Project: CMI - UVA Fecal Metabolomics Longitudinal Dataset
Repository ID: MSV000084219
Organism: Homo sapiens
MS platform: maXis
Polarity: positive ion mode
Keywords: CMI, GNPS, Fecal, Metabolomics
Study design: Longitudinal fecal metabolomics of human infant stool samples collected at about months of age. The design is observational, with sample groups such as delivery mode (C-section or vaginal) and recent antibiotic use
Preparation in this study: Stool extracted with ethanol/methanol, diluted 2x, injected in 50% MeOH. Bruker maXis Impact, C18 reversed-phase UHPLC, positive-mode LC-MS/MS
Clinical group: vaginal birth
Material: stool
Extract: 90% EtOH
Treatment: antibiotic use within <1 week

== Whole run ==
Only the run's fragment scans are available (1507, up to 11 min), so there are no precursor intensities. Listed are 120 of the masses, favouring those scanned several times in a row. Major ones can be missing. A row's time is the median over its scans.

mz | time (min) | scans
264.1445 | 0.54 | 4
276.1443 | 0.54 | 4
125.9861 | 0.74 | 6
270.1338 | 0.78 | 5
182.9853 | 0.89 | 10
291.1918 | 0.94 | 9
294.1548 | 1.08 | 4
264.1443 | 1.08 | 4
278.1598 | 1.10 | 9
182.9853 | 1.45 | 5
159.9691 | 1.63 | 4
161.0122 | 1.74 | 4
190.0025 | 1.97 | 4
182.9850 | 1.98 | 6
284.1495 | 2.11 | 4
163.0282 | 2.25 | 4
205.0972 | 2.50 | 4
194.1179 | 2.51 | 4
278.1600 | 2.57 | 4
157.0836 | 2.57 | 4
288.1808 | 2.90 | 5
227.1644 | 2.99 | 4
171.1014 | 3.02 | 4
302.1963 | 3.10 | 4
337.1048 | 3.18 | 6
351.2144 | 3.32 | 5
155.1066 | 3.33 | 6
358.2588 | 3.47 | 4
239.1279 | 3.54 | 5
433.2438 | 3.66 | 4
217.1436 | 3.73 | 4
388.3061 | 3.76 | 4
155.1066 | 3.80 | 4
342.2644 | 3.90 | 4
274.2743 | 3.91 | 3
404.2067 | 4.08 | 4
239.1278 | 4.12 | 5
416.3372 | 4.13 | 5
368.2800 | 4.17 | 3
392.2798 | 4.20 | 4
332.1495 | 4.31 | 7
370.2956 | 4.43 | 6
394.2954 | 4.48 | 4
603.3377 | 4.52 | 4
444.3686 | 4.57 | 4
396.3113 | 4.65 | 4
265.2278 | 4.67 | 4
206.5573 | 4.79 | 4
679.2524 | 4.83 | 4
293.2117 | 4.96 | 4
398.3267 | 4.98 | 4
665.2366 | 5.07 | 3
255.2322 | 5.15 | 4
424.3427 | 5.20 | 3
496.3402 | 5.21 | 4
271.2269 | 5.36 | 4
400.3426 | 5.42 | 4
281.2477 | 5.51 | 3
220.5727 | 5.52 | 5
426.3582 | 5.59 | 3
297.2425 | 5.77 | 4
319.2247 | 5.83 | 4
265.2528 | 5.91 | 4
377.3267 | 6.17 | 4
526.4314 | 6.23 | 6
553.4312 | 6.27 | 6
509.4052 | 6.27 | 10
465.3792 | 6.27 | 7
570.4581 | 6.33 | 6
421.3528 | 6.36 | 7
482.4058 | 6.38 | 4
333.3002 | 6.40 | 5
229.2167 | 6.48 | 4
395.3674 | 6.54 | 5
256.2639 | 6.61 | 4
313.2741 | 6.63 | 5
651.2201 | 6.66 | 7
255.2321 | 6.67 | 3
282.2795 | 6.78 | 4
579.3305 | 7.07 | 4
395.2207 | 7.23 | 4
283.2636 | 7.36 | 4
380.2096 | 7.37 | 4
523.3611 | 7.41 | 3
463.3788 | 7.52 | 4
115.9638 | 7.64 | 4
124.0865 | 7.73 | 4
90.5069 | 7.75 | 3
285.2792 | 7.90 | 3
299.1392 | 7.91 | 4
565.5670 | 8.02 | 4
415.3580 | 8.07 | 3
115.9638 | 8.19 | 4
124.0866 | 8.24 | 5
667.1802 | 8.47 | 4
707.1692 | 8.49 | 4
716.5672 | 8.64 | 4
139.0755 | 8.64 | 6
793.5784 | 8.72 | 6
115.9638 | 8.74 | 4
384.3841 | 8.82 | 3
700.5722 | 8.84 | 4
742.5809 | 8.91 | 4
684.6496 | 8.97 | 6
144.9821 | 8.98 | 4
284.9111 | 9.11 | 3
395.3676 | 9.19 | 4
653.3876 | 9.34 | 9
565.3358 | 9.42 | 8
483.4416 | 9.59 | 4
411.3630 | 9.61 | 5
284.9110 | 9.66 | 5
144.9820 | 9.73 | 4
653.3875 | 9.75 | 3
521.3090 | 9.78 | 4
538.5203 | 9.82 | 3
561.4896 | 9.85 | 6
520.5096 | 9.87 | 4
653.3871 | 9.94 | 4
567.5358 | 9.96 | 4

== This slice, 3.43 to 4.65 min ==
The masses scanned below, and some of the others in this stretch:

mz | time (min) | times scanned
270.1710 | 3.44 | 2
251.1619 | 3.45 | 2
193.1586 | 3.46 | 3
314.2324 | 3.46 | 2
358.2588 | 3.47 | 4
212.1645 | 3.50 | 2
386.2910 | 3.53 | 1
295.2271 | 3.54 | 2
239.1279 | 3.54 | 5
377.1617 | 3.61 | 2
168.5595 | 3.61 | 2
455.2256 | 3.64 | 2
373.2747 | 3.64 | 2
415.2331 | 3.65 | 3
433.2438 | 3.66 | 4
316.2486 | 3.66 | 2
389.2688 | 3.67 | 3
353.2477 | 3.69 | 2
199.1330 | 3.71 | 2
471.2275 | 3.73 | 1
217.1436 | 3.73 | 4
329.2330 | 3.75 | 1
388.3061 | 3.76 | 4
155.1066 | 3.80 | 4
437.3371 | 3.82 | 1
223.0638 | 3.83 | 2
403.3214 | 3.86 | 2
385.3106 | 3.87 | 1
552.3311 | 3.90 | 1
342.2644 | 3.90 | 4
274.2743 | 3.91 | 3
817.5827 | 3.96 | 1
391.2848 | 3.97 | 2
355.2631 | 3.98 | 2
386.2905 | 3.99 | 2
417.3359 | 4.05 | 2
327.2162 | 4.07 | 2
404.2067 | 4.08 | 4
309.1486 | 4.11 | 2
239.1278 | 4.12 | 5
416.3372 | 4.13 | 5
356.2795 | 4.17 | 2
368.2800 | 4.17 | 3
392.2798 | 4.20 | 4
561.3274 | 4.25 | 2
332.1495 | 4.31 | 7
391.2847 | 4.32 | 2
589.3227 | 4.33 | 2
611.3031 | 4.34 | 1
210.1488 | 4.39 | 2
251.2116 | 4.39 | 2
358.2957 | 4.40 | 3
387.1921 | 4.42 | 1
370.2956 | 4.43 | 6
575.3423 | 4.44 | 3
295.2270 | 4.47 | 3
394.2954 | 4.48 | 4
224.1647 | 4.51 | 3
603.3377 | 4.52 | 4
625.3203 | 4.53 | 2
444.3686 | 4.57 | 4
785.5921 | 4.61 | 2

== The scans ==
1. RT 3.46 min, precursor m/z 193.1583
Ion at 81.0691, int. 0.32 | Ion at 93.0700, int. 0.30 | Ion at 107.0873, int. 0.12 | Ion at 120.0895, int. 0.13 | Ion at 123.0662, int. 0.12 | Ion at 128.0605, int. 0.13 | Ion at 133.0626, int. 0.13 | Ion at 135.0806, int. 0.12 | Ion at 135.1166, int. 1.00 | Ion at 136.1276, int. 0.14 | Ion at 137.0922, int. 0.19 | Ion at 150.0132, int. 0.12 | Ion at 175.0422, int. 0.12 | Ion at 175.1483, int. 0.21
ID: Best ion formula, uncertain: C13H21O+.
Candidates for C13H20O [M+H]+, with the chance of each:
Ionone, CC(=O)C=CC1C(C)=CCCC1(C)C: 0.25
beta-ionone, CC(=O)C=CC1=C(C)CCCC1(C)C: 0.12
gamma-ionone, C=C1CCCC(C)(C)C1C=CC(C)=O: 0.06
none of these: 0.57
Assigned peaks:
81.0691 C6H9+
93.0700 C7H9+
135.0806 C9H11O+ loss of C4H10
135.1166 C10H15+ loss of C3H6O
175.1483 C13H19+ loss of H2O

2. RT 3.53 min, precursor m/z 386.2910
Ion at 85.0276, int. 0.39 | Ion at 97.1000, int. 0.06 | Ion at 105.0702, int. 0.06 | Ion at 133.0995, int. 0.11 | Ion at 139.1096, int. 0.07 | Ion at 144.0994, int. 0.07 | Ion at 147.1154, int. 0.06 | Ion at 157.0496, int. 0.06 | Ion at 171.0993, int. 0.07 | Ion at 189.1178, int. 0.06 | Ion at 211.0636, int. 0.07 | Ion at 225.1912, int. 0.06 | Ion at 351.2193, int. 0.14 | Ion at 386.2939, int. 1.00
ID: Low-mass fragments fit 157.0496 C7H9O4+, 105.0702 C8H9+.

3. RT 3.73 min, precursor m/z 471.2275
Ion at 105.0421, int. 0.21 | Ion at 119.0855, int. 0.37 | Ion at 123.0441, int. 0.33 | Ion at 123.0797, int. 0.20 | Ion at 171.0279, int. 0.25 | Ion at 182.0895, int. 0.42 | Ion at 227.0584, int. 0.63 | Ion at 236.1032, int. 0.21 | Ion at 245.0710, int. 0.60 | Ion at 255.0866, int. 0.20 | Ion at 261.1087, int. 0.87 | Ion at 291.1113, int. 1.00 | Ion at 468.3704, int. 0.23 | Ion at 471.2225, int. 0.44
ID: Candidate ion formulas, none certain: C21H35N4O6S+, score 0.14. Low-mass fragments fit 123.0441 C7H7O2+, 119.0855 C9H11+.

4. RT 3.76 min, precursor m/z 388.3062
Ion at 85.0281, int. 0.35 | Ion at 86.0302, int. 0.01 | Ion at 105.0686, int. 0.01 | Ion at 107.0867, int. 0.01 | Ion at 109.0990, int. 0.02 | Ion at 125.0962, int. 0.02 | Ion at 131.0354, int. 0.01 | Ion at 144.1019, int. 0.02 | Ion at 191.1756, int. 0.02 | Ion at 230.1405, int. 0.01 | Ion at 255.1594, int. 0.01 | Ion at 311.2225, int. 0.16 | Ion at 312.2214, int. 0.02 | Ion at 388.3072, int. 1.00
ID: Fragments are those of a acylcarnitine. Mass fits CAR 14:0;O, C21H41NO5, as [M+H]+.
Assigned peaks:
85.0281 C4H5O2+
125.0962 C8H13O+
144.1019 C7H14NO2+
311.2225 C18H31O4+
388.3072 C21H42NO5+ (precursor)

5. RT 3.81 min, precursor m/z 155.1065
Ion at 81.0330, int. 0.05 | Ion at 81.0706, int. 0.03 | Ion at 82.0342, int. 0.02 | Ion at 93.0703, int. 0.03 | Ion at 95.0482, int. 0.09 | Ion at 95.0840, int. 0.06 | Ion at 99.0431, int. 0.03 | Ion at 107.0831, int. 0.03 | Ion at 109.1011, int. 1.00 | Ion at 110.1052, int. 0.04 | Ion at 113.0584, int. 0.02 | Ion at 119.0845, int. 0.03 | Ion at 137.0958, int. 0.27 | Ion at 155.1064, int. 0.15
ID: Likely formula C9H14O2 ([M+H]+, ion C9H15O2+).
Candidates for C9H14O2 [M+H]+, with the chance of each:
2-nonen-4-olide, CCCCCC1C=CC(=O)O1: 0.43
2-butan-2-yl-2,3-dihydropyran-6-one, CCC(C)C1CC=CC(=O)O1: 0.05
2-butyl-3-methyl-2H-furan-5-one, CCCCC1OC(=O)C=C1C: 0.03
none of these: 0.49
Assigned peaks:
81.0330 C5H5O+ loss of C4H10O
95.0482 C6H7O+ loss of C3H8O
109.1011 C8H13+ loss of CH2O2
137.0958 C9H13O+ loss of H2O
155.1064 C9H15O2+ (precursor)

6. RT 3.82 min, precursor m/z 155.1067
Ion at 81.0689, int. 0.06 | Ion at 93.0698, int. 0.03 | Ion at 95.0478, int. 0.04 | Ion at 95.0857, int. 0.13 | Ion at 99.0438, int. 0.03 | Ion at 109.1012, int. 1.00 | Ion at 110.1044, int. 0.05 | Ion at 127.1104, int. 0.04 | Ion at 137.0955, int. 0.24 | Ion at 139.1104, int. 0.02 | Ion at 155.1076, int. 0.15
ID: Likely formula C9H14O2 ([M+H]+, ion C9H15O2+).
Candidates for C9H14O2 [M+H]+, with the chance of each:
2-nonen-4-olide, CCCCCC1C=CC(=O)O1: 0.43
2-butan-2-yl-2,3-dihydropyran-6-one, CCC(C)C1CC=CC(=O)O1: 0.05
2-butyl-3-methyl-2H-furan-5-one, CCCCC1OC(=O)C=C1C: 0.03
none of these: 0.49
Assigned peaks:
81.0689 C6H9+ loss of C3H6O2
95.0857 C7H11+ loss of C2H4O2
109.1012 C8H13+ loss of CH2O2
137.0955 C9H13O+ loss of H2O
155.1076 C9H15O2+ (precursor)

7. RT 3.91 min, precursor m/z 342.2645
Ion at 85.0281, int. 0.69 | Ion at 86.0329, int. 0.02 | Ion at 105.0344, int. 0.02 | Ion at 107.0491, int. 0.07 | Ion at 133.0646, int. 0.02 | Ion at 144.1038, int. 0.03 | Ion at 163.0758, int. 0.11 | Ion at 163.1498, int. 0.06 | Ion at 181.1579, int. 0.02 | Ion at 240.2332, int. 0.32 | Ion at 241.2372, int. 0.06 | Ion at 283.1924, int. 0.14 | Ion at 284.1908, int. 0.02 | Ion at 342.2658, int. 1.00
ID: Ion formula C19H36NO4+; adduct and structure open.
Assigned peaks:
85.0281 C4H5O2+
107.0491 C7H7O+
163.0758 C10H11O2+
240.2332 C15H30NO+
342.2658 C19H36NO4+ (precursor)

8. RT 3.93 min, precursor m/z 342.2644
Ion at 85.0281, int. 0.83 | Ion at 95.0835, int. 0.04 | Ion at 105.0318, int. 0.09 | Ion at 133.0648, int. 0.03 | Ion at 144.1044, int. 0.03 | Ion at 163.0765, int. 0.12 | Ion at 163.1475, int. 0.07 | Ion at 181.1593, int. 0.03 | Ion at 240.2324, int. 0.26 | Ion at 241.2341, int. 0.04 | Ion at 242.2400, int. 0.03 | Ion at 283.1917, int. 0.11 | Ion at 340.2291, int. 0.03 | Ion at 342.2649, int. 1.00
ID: Ion formula C19H36NO4+; adduct and structure open. Likely class: Fatty Acyls.
Assigned peaks:
85.0281 C4H5O2+
163.1475 C12H19+
181.1593 C12H21O+
240.2324 C15H30NO+
342.2649 C19H36NO4+ (precursor)

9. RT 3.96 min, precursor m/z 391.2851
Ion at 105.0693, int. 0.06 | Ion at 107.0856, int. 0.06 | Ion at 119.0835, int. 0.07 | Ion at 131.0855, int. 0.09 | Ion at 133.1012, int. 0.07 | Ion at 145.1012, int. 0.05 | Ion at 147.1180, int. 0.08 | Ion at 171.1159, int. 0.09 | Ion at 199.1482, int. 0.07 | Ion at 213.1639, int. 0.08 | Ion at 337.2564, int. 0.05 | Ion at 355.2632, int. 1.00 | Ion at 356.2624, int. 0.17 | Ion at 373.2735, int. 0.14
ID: Ion formula C24H39O4+; adduct and structure open. Likely class: Steroids and steroid derivatives.
Assigned peaks:
105.0693 C8H9+
107.0856 C8H11+
131.0855 C10H11+
133.1012 C10H13+
145.1012 C11H13+
171.1159 C13H15+
199.1482 C15H19+
213.1639 C16H21+
355.2632 C24H35O2+ loss of 2 H2O
373.2735 C24H37O3+ loss of H2O

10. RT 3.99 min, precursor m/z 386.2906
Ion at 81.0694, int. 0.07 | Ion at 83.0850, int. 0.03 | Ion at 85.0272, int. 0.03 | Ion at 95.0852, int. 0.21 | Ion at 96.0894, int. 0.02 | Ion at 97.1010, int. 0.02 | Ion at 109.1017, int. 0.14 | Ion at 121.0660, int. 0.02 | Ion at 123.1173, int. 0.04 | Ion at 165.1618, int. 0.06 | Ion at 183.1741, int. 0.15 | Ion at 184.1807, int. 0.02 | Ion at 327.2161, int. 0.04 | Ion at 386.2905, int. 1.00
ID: Ion formula C21H40NO5+; adduct and structure open.
Assigned peaks:
81.0694 C6H9+
83.0850 C6H11+
95.0852 C7H11+
97.1010 C7H13+
109.1017 C8H13+
123.1173 C9H15+
183.1741 C12H23O+
327.2161 C18H31O5+ loss of C3H9N
386.2905 C21H40NO5+ (precursor)

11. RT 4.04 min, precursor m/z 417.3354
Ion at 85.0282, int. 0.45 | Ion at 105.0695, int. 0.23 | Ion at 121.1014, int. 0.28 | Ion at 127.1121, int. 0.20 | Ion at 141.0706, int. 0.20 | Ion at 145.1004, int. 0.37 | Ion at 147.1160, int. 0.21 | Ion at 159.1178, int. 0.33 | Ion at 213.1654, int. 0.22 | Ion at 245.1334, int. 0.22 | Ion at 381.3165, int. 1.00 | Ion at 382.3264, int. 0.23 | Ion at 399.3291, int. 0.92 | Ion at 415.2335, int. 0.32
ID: Best ion formula, uncertain: C27H45O3+.

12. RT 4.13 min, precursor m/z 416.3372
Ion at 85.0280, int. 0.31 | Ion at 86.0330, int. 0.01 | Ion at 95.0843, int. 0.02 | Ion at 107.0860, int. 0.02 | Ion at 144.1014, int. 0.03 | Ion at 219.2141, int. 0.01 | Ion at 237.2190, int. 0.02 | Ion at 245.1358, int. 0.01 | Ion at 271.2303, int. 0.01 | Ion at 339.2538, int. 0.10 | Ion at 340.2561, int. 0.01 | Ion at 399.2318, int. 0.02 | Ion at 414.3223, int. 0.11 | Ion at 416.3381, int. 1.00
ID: CAR 16:0;O, C23H45NO5, [M+H]+; acylcarnitine by its class-specific fragments.
Assigned peaks:
85.0280 C4H5O2+
107.0860 C8H11+
144.1014 C7H14NO2+
339.2538 C20H35O4+
416.3381 C23H46NO5+ (precursor)

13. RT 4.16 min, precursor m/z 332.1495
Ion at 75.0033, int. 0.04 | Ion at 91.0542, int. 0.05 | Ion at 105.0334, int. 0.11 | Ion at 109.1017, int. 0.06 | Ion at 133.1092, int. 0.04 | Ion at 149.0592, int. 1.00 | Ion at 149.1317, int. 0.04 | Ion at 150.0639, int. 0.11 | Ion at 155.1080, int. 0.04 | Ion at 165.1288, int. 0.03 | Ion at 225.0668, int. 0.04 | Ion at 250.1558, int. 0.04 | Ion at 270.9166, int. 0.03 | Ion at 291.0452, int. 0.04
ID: Ion formula C18H22NO5+; adduct and structure open.
Assigned peaks:
91.0542 C7H7+
105.0334 C7H5O+
109.1017 C8H13+
149.0592 C9H9O2+
149.1317 C11H17+

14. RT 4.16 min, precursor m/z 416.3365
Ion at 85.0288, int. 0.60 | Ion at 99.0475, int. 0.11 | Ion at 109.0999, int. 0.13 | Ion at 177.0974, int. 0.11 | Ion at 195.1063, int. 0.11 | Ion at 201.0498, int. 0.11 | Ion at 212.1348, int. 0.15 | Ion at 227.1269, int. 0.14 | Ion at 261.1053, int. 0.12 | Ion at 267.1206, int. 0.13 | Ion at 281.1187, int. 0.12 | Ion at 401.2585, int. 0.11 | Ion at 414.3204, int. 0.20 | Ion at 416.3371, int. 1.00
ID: Best ion formula, uncertain: C23H46NO5+. This scan alone may not settle the call.

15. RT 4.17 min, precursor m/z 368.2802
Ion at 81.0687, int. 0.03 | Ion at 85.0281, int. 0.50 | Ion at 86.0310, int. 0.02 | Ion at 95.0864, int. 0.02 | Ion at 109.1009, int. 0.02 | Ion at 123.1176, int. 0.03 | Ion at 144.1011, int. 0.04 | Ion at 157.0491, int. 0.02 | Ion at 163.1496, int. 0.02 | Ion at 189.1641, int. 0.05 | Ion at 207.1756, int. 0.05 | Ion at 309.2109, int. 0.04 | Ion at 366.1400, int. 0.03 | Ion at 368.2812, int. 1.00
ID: Ion formula C21H38NO4+; adduct and structure open. Likely class: Fatty Acyls.
Assigned peaks:
85.0281 C4H5O2+
95.0864 C7H11+
109.1009 C8H13+
123.1176 C9H15+
144.1011 C7H14NO2+
157.0491 C7H9O4+
189.1641 C14H21+
368.2812 C21H38NO4+ (precursor)

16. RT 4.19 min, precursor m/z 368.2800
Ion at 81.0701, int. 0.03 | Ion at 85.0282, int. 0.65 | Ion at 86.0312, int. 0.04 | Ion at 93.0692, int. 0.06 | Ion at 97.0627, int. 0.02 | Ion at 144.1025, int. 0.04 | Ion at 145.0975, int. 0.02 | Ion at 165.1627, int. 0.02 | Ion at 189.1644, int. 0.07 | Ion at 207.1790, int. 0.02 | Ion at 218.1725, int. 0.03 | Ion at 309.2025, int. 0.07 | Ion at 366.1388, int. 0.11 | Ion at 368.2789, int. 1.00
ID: Ion formula C21H38NO4+; adduct and structure open.
Assigned peaks:
81.0701 C6H9+
85.0282 C4H5O2+
93.0692 C7H9+
144.1025 C7H14NO2+
189.1644 C14H21+
368.2789 C21H38NO4+ (precursor)

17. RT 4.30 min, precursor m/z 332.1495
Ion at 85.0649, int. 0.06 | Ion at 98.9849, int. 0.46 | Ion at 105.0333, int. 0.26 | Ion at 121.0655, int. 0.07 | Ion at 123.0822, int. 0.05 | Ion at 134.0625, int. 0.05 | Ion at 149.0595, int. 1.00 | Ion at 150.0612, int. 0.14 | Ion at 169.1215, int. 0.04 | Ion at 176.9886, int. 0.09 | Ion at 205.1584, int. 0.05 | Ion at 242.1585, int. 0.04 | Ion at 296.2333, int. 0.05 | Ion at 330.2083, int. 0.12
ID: Ion formula C18H22NO5+; adduct and structure open.
Assigned peaks:
85.0649 C5H9O+
105.0333 C7H5O+
121.0655 C8H9O+
149.0595 C9H9O2+
169.1215 C10H17O2+

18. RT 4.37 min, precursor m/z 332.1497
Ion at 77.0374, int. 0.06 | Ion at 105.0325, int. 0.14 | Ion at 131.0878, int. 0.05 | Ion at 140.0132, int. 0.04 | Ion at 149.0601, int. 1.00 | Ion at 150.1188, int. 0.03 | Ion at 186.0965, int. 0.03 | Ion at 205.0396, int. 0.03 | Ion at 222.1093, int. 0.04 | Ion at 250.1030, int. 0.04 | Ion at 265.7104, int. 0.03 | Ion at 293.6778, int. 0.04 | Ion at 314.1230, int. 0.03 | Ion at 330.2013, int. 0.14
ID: Ion formula C18H22NO5+; adduct and structure open.
Assigned peaks:
149.0601 C9H9O2+

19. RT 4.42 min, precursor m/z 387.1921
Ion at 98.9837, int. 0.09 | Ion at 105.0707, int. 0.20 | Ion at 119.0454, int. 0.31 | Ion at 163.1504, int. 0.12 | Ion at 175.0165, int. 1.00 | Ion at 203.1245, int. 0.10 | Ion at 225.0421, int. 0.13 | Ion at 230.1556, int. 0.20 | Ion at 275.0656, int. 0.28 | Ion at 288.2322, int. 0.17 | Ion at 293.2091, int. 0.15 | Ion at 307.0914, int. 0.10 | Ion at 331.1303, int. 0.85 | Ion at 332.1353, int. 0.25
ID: Best ion formula, uncertain: C21H27N2O5+.

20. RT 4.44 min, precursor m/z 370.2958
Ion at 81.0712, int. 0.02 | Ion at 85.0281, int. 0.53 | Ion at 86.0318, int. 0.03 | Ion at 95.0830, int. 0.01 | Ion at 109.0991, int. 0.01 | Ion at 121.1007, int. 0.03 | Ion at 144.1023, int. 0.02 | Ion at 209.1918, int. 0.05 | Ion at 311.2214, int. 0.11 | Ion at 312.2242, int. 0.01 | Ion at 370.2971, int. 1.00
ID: Fragments are those of a acylcarnitine. Mass fits CAR 14:1, C21H39NO4, as [M+H]+.
Assigned peaks:
85.0281 C4H5O2+
121.1007 C9H13+
311.2214 C18H31O4+ loss of C3H9N
370.2971 C21H40NO4+ (precursor)

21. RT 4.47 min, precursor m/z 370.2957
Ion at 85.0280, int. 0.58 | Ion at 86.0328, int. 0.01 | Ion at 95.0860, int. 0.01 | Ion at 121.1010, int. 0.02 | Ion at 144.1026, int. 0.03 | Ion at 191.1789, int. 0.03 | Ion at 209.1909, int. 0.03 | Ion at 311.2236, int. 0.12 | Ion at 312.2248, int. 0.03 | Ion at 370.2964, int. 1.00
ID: [M+H]+ of CAR 14:1, C21H39NO4 (rule-based lipid annotation).
Assigned peaks:
85.0280 C4H5O2+
144.1026 C7H14NO2+
191.1789 C14H23+
209.1909 C14H25O+
370.2964 C21H40NO4+ (precursor)

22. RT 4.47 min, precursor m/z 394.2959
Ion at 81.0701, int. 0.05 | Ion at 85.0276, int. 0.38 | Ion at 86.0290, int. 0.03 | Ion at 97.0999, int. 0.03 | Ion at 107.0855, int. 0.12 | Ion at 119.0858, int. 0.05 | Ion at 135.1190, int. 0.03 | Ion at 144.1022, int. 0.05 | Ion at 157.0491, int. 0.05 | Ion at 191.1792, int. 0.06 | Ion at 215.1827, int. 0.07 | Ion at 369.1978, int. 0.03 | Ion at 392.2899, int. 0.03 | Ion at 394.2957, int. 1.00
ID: Ion formula C23H40NO4+; adduct and structure open.
Assigned peaks:
81.0701 C6H9+
85.0276 C4H5O2+
107.0855 C8H11+
119.0858 C9H11+
144.1022 C7H14NO2+
157.0491 C7H9O4+
191.1792 C14H23+
394.2957 C23H40NO4+ (precursor)

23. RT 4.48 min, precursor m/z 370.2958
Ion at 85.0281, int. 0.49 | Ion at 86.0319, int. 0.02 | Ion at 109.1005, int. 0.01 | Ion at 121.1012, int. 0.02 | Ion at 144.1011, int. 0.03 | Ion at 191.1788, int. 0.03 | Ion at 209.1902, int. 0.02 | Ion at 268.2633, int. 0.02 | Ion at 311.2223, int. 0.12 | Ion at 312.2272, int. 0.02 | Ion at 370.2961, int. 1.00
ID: [M+H]+ of CAR 14:1, C21H39NO4 (rule-based lipid annotation).
Assigned peaks:
85.0281 C4H5O2+
144.1011 C7H14NO2+
191.1788 C14H23+
209.1902 C14H25O+
311.2223 C18H31O4+ loss of C3H9N
370.2961 C21H40NO4+ (precursor)

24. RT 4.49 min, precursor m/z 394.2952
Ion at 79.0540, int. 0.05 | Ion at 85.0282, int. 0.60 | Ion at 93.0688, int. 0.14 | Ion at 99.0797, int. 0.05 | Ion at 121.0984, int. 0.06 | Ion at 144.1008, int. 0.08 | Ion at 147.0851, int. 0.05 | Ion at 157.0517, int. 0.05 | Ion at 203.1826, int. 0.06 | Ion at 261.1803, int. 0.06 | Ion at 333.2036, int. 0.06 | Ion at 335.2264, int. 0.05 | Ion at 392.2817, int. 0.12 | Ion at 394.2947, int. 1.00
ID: Ion formula C23H40NO4+; adduct and structure open.
Assigned peaks:
79.0540 C6H7+
85.0282 C4H5O2+
99.0797 C6H11O+
394.2947 C23H40NO4+ (precursor)

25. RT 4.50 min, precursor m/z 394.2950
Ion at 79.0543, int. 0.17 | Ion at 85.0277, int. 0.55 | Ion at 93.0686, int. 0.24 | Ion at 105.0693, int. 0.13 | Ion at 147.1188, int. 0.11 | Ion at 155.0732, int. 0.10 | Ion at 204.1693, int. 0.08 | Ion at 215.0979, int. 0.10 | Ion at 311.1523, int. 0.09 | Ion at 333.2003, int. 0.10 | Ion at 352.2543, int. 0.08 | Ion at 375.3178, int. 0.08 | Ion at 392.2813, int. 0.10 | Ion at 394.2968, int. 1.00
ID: Best ion formula, uncertain: C23H40NO4+.

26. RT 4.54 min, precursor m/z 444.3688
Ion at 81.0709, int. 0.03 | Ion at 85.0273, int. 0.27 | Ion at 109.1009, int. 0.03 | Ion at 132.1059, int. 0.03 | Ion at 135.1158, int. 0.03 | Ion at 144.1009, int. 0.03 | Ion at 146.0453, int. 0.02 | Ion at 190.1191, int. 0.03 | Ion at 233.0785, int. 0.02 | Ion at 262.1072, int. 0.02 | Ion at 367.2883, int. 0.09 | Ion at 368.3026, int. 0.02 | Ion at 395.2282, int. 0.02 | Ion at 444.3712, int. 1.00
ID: acylcarnitine; CAR 18:0;O; C25H49NO5; [M+H]+.
Assigned peaks:
109.1009 C8H13+
135.1158 C10H15+
146.0453 C5H8NO4+
444.3712 C25H50NO5+ (precursor)

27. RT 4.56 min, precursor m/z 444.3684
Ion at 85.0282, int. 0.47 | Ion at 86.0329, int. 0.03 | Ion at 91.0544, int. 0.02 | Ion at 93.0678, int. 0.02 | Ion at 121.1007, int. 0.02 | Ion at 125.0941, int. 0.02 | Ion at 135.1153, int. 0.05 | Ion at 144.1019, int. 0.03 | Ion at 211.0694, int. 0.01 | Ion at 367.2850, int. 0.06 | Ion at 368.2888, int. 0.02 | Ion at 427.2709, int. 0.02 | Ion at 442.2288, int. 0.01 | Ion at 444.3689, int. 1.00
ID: [M+H]+ of CAR 18:0;O, C25H49NO5 (rule-based lipid annotation).
Assigned peaks:
85.0282 C4H5O2+
144.1019 C7H14NO2+
367.2850 C22H39O4+
444.3689 C25H50NO5+ (precursor)

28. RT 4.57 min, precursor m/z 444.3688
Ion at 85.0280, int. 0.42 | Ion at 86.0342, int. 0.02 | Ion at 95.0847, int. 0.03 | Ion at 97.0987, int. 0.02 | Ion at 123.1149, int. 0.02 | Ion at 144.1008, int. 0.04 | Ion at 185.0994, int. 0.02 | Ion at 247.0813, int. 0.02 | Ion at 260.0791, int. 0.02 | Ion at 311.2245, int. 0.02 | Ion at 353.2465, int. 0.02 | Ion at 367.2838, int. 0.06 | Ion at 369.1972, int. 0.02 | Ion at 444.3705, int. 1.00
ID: acylcarnitine; CAR 18:0;O; C25H49NO5; [M+H]+.
Assigned peaks:
85.0280 C4H5O2+
95.0847 C7H11+
367.2838 C22H39O4+
444.3705 C25H50NO5+ (precursor)

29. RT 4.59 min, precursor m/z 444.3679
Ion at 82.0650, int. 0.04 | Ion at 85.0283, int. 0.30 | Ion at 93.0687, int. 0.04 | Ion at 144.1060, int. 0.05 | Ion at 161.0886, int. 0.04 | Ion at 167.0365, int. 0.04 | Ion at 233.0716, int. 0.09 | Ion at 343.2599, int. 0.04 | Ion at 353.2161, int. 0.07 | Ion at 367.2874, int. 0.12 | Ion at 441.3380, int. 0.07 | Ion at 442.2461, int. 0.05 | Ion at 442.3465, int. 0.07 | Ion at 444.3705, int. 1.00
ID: Ion formula C25H50NO5+; adduct and structure open. This scan alone may not settle the call.

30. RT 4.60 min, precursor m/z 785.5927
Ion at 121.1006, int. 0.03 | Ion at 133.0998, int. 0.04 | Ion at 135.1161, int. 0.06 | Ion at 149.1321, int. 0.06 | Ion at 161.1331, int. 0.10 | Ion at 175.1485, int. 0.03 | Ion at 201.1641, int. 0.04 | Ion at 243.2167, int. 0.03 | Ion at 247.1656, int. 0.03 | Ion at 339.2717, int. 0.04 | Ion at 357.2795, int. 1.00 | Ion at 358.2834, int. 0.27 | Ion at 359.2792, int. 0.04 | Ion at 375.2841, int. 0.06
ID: Ion formula C48H81O8+; adduct and structure open. Likely class: Steroids and steroid derivatives.
Assigned peaks:
135.1161 C10H15+
149.1321 C11H17+
161.1331 C12H17+
357.2795 C24H37O2+
359.2792 C20H39O5+

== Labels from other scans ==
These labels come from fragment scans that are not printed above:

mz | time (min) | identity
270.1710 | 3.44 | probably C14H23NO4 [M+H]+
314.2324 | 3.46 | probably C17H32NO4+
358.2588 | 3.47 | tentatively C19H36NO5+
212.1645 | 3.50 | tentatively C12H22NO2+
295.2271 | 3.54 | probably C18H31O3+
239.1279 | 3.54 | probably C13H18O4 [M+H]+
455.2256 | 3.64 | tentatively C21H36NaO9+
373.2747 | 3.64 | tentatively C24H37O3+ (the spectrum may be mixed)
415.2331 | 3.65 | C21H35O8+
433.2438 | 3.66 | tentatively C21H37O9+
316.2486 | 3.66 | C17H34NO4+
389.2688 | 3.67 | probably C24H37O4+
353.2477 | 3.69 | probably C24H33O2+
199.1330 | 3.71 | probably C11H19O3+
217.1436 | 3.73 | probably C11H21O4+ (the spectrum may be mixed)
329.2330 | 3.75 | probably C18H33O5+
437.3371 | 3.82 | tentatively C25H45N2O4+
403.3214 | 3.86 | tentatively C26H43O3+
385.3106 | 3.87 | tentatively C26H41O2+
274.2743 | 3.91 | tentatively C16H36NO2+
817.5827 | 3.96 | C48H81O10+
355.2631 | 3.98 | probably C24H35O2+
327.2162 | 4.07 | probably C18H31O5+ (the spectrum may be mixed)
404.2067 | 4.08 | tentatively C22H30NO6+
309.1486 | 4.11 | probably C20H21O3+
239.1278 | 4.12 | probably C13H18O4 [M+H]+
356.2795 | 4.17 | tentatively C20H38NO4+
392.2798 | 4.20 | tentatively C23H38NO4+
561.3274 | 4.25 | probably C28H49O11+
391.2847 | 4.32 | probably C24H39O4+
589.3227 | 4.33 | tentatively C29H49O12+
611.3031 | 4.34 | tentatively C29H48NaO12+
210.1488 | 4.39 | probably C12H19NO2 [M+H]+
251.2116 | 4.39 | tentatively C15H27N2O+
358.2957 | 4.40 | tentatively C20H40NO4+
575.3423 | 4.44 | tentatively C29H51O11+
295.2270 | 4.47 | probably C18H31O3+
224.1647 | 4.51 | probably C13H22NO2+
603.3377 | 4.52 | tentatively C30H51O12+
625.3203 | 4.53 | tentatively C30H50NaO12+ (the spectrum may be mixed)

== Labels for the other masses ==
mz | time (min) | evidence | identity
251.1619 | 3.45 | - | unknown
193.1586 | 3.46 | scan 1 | tentatively C13H21O+
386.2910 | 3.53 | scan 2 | unknown
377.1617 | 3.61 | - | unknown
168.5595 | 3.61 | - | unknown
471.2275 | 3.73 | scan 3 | unknown
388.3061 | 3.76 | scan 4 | CAR 14:0;O, C21H41NO5 [M+H]+
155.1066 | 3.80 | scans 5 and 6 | probably C9H14O2 [M+H]+
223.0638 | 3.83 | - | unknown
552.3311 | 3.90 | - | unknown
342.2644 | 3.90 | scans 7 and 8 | C19H36NO4+
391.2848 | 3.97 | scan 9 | C24H39O4+
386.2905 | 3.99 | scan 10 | C21H40NO5+
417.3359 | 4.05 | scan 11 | tentatively C27H45O3+
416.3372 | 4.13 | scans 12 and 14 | CAR 16:0;O, C23H45NO5 [M+H]+
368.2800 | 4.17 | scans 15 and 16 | C21H38NO4+
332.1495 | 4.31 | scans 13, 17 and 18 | C18H22NO5+
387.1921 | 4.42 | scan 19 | tentatively C21H27N2O5+
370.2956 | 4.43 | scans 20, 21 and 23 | CAR 14:1, C21H39NO4 [M+H]+
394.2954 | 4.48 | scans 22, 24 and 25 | C23H40NO4+
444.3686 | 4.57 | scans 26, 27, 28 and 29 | CAR 18:0;O, C25H49NO5 [M+H]+
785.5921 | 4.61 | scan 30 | C48H81O8+